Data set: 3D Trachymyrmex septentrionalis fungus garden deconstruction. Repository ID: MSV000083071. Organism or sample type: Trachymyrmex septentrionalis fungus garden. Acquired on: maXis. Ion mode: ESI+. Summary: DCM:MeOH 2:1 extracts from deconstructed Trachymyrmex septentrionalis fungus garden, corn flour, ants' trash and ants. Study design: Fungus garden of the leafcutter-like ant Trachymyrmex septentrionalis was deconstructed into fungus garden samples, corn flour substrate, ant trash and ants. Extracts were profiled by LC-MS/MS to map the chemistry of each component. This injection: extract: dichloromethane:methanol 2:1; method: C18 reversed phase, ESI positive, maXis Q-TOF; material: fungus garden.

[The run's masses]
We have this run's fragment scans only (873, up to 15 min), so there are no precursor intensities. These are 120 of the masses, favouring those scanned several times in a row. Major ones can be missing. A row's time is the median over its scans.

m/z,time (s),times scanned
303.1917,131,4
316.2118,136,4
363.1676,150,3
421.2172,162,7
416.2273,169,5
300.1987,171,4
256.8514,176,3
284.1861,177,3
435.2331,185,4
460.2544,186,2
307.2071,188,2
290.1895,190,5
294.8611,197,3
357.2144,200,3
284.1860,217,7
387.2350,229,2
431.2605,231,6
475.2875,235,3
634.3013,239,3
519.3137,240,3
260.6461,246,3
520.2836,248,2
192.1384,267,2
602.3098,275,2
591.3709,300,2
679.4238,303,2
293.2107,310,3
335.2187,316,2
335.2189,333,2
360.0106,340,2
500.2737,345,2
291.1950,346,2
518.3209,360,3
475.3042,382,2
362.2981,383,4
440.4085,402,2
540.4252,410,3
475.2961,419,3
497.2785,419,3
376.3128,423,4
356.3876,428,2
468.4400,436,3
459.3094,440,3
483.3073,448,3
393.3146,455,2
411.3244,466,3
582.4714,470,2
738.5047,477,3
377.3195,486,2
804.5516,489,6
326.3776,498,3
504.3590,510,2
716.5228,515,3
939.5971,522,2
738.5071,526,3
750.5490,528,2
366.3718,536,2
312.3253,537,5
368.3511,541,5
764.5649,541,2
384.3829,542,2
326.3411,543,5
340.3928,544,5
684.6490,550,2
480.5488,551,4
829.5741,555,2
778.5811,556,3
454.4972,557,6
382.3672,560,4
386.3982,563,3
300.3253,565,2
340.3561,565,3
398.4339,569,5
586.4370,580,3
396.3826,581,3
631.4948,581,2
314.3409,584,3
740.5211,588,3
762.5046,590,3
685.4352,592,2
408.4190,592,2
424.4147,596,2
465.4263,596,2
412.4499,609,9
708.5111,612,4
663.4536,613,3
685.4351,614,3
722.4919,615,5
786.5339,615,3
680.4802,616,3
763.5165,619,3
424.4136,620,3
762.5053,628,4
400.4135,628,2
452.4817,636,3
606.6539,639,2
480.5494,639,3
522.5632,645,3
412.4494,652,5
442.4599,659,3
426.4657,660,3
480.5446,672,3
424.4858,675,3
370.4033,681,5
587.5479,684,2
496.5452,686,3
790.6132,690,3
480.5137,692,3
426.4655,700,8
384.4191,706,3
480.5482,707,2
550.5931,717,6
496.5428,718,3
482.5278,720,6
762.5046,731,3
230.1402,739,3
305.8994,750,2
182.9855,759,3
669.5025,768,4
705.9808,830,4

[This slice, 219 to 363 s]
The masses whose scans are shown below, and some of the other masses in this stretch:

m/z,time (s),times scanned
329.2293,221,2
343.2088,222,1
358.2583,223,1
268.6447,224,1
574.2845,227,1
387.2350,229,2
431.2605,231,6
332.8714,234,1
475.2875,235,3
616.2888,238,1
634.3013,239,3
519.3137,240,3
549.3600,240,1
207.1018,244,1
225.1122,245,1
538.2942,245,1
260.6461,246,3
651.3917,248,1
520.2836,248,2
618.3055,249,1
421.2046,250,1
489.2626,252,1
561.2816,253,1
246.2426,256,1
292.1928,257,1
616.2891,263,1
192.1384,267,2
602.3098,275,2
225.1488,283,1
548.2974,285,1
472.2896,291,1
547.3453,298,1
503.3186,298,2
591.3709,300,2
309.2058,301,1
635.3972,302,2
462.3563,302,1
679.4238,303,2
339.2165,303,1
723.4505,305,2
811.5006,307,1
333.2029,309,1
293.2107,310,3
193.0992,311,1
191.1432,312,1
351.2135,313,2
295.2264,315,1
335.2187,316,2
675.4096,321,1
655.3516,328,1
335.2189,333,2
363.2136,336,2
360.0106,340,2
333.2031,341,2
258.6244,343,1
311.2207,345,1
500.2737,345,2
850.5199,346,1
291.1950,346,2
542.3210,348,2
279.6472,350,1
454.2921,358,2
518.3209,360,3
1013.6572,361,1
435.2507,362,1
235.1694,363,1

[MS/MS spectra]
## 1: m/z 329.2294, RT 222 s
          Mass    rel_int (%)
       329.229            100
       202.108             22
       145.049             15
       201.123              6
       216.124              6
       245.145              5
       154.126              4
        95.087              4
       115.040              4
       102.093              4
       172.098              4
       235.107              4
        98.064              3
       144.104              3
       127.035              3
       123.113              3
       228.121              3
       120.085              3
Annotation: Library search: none. Formula: undetermined. Small ions: 115.040 C5H7O3+, 95.087 C7H11+.

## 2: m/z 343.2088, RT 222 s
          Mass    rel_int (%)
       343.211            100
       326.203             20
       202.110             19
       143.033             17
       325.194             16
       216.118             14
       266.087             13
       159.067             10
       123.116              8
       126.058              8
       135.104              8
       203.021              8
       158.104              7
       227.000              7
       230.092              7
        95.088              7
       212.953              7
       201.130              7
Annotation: Composition C16H32NaO6+; not identified further. A better scan would help confirm this.

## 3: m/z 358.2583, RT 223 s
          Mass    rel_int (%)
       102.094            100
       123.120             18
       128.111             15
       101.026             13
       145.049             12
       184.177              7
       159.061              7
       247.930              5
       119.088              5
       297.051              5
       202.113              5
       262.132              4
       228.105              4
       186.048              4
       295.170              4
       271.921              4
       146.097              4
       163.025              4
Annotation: Tentative composition C19H36NO5+. A better scan would help confirm this. Some main peaks are unassigned, so the spectrum may be mixed.

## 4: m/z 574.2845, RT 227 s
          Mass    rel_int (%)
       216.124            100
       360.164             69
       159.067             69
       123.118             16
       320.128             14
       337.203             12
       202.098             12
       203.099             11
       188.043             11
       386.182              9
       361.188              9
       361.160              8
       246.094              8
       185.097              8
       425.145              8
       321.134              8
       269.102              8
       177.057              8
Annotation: Peaks explained: 386.182 C18H28NO8+, 361.188 C17H29O8+, 337.203 C19H29O5+, 216.124 C10H18NO4+, 185.097 C13H13O+, 123.118 C9H15+. Tentative composition C27H44NO12+. Estimated probability 0.58.

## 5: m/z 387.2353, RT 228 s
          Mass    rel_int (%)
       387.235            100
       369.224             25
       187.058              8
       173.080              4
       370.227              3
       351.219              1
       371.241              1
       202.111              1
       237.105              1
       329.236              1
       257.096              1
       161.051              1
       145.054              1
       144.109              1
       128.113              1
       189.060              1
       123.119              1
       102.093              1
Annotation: Ion C18H36NaO7+, likely [M+Na]+ of C18H36O7; structure open. A better scan would help confirm this. Estimated probability 0.92.
Chance of each structure for C18H36O7 [M+Na]+: [(2R,3R,4R,5S)-2,3,4,5,6-pentahydroxyhexyl] dodecanoate, CCCCCCCCCCCC(=O)OCC(O)C(O)C(O)C(O)CO 0.14; CCCCCCCCCCCC(=O)OC(CO)C(O)C(O)C(O)CO 0.13; CCCCCCCCCCCC(=O)OC(C(O)CO)C(O)C(O)CO 0.05; not listed 0.68

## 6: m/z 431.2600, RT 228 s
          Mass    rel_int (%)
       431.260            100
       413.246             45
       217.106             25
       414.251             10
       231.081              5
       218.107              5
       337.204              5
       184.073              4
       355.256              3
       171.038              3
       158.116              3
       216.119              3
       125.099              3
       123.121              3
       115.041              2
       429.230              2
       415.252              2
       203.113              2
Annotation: Tentative composition C20H40NaO8+. A better scan would help confirm this.

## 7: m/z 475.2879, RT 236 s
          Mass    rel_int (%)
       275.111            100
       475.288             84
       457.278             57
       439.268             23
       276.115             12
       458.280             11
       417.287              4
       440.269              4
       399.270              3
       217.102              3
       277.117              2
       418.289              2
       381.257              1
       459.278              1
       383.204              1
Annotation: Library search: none. Formula: undetermined. Losses from the precursor: H2O to 457.278, 2 H2O to 439.268.

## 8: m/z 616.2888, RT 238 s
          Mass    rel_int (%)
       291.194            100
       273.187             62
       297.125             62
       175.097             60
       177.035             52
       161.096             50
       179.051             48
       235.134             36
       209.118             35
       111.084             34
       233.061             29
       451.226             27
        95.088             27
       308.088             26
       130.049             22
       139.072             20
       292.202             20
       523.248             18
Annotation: Tentative composition C28H46N3O10S+. Another ion of the same compound would help confirm this. Estimated probability 0.78.

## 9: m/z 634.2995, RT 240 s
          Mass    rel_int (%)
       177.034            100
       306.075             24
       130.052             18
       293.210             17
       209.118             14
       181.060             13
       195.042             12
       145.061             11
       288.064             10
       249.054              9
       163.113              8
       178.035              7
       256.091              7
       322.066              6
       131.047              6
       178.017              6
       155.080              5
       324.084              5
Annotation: Assigned product ions: 256.091 C14H14N3S+, 209.118 C12H17O3+, 163.113 C11H15O+, 145.061 C5H9N2O3+. Tentative composition C28H48N3O11S+. Estimated probability 0.81.

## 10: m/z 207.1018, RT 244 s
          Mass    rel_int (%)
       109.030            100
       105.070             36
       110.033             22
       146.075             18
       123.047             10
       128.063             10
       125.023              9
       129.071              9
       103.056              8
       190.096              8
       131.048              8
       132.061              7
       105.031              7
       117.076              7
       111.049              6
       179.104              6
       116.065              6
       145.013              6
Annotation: Ion C12H15O3+, likely [M+H]+ of C12H14O3; structure open. A better scan would help confirm this. Estimated probability 0.75.

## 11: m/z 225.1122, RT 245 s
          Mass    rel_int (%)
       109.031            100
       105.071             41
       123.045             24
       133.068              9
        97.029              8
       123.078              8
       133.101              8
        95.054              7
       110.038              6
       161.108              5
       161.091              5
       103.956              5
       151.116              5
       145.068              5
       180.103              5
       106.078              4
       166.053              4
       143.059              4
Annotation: Composition C12H17O4+; not identified further. A better scan would help confirm this. Some main peaks are unassigned, so the spectrum may be mixed.

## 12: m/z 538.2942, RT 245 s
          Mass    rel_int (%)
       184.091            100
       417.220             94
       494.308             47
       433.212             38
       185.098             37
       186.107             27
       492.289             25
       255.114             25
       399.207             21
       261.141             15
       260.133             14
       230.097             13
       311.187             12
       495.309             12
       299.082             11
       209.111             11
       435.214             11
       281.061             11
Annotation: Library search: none. Formula candidates: C27H44N3O6S+ 0.34. Losses from the precursor: CO2 to 494.308, CH2O2 to 492.289.

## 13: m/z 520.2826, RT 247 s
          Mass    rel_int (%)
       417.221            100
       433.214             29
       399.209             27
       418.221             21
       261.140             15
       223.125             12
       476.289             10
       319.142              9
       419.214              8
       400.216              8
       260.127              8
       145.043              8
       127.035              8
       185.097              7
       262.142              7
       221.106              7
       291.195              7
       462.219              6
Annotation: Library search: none. Formula candidates: C28H43NO6P+ 0.14.

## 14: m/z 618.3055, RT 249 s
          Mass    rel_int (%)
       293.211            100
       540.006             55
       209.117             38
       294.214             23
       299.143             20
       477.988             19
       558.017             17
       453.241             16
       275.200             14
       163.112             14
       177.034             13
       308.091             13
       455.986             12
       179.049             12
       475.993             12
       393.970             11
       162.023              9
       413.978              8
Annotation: Peaks explained: 293.211 C18H29O3+, 209.117 C12H17O3+. Ion C28H48N3O10S+, likely [M+H]+ of C28H47N3O10S; structure open. Estimated probability 0.77.

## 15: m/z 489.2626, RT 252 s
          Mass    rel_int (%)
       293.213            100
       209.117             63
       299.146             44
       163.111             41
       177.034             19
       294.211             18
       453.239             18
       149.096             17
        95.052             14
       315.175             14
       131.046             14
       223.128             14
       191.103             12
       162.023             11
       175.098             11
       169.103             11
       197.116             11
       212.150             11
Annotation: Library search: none. Formula: undetermined.

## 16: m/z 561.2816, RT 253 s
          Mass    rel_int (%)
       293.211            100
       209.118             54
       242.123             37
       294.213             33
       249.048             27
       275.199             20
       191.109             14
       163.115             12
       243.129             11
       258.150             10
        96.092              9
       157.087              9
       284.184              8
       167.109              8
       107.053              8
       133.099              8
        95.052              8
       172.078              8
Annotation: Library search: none. Formula: undetermined. Small ions: 157.087 C8H13O3+.

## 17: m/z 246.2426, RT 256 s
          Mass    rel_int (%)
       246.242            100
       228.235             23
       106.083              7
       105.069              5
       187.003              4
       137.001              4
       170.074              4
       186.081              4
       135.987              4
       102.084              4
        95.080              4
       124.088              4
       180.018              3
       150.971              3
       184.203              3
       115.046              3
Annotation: Composition C14H32NO2+; not identified further.

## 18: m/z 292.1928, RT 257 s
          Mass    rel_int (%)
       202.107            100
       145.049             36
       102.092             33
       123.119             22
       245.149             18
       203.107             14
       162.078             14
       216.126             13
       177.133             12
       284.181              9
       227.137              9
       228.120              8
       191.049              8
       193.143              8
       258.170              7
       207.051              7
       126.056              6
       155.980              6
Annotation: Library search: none. Formula: undetermined. Small ions: 126.056 C6H8NO2+, 102.092 C5H12NO+.

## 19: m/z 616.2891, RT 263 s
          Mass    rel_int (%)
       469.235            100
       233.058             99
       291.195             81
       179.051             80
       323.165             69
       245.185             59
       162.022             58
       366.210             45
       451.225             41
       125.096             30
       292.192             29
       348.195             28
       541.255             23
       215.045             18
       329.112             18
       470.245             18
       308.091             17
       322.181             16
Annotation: Assigned ions: 233.058 C8H13N2O4S+, 179.051 C13H7O+. Tentative composition C28H46N3O10S+. Estimated probability 0.51.

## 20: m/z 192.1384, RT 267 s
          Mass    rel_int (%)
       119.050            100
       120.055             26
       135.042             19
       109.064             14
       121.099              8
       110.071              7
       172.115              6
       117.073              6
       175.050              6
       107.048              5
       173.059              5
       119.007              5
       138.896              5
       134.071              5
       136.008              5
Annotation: Composition C12H18NO+; not identified further. A better scan would help confirm this. Estimated probability 0.98.

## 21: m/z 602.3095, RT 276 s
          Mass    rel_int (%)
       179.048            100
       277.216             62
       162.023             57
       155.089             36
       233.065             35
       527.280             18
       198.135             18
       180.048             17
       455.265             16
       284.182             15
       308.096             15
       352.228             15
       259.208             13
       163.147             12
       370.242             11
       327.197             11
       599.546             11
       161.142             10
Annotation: Tentative composition C28H48N3O9S+. Estimated probability 0.57.

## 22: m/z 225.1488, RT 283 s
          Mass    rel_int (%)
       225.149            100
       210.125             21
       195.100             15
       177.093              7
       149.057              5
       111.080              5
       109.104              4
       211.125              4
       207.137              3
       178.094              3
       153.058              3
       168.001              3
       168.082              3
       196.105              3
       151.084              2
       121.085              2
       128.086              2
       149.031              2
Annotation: Ion C13H21O3+, likely [M+H]+ of C13H20O3; structure open.

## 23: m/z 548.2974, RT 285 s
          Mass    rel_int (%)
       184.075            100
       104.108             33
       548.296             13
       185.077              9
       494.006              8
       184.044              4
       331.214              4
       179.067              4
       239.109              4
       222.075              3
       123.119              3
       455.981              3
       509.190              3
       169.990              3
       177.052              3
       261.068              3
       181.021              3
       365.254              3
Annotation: Tentative composition C26H47NO9P+. A better scan would help confirm this. Estimated probability 0.75.

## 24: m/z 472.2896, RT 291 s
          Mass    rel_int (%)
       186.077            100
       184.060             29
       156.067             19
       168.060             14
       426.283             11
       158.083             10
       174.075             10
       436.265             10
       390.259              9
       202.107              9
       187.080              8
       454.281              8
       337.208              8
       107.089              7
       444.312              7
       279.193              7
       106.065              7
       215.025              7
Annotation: Tentative composition C24H42NO8+. Estimated probability 0.58.

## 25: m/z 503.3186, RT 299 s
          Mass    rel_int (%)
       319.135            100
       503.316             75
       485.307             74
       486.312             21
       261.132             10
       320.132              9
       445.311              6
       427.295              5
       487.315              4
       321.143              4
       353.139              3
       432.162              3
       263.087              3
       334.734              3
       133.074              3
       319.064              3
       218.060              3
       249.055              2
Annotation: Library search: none. Formula: undetermined.

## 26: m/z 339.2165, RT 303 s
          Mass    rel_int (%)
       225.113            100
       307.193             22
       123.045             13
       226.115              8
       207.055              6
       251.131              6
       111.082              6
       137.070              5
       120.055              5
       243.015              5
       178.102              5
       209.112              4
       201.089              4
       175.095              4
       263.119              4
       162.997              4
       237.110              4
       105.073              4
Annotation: Fragments: 307.193 C18H27O4+, 225.113 C12H17O4+, 123.045 C7H7O2+, 111.082 C7H11O+. Tentative composition C19H31O5+. Estimated probability 0.74.
Chance of each structure for C19H30O5 [M+H]+: COc1c(C)c(CC=C(C)CCCCO)c(OC)c(OC)c1OC 0.32; CCC(C)=CCc1c(C)c(OCCCOC)c(OC)c(OC)c1O 0.09; not listed 0.59

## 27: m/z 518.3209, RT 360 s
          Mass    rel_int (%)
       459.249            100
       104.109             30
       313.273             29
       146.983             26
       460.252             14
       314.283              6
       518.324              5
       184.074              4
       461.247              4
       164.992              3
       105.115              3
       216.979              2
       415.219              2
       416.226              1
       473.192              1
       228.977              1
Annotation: Peaks explained: 459.249 C21H41NaO7P+, 313.273 C19H37O3+, 146.983 C2H5NaO4P+. Lipid LPC 16:0 (C24H50NO7P, [M+Na]+); chains and positions are not fixed. Estimated probability 0.96.

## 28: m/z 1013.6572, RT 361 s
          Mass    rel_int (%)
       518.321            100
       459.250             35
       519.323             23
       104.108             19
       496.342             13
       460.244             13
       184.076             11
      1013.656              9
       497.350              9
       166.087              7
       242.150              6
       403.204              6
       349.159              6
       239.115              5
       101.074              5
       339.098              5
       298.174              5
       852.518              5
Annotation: Comes out with scan 27, and together they fit one molecule, C24H50NO7P, as [M+Na]+ there and [2M+Na]+ here. That would make the ion C48H100N2NaO14P2+.

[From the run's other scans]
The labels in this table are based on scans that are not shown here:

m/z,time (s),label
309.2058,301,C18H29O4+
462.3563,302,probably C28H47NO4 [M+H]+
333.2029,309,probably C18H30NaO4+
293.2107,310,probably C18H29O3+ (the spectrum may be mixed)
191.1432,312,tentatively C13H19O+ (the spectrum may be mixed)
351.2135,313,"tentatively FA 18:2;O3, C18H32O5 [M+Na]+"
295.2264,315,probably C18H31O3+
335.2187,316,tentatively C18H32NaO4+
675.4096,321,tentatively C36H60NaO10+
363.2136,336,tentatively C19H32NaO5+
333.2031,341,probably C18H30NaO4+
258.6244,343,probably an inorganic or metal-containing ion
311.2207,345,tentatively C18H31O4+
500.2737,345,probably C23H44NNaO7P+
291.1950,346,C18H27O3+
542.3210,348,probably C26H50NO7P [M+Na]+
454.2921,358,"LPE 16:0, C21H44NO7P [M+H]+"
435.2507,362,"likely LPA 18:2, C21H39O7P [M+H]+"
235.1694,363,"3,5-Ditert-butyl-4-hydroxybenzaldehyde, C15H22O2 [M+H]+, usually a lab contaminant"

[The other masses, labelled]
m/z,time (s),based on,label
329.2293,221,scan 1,unknown
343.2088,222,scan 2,"probably C16H32NaO6+, in a PEG-type series, so probably a contaminant"
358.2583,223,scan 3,tentatively C19H36NO5+ (the spectrum may be mixed)
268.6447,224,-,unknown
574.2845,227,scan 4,tentatively C27H44NO12+
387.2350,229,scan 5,"probably C18H36O7 [M+Na]+, in a PEG-type series, so probably a contaminant"
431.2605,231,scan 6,"tentatively C20H40NaO8+, in a PEG-type series, so probably a contaminant"
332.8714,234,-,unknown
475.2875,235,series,"probably an ethoxylated polymer, one of a series with steps of C2H4O"
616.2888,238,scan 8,tentatively C28H46N3O10S+
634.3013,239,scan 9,tentatively C28H48N3O11S+
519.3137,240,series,"probably an ethoxylated polymer, one of a series with steps of C2H4O"
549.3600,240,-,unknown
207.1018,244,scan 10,probably C12H14O3 [M+H]+
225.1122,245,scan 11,probably C12H17O4+ (the spectrum may be mixed)
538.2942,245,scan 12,unknown
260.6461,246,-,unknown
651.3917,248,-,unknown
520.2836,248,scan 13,unknown
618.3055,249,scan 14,probably C28H47N3O10S [M+H]+
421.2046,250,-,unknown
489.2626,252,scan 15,unknown
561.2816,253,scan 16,unknown
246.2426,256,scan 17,probably C14H32NO2+
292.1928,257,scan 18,unknown
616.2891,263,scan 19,tentatively C28H46N3O10S+
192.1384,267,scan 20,probably C12H18NO+
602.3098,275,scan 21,tentatively C28H48N3O9S+
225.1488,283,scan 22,probably C13H20O3 [M+H]+
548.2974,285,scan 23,tentatively C26H47NO9P+
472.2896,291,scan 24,tentatively C24H42NO8+
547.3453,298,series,"probably an ethoxylated polymer, one of a series with steps of C2H4O"
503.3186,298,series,"probably an ethoxylated polymer, one of a series with steps of C2H4O"
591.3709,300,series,"probably an ethoxylated polymer, one of a series with steps of C2H4O"
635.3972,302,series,"probably an ethoxylated polymer, one of a series with steps of C2H4O"
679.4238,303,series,"probably an ethoxylated polymer, one of a series with steps of C2H4O"
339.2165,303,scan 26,tentatively C19H31O5+
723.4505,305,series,"probably an ethoxylated polymer, one of a series with steps of C2H4O"
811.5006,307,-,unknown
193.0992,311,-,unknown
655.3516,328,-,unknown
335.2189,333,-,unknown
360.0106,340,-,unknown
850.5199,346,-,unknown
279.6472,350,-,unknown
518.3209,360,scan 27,"LPC 16:0, C24H50NO7P [M+Na]+"
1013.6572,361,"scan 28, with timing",probably [2M+Na]+ of the molecule that gives 518.3209 (LPC 16:0)

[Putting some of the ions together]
- At 360 s, 2 masses probably come from one molecule, LPC 16:0 (C24H50NO7P): 518.3209 [M+Na]+ and 1013.6572 [2M+Na]+.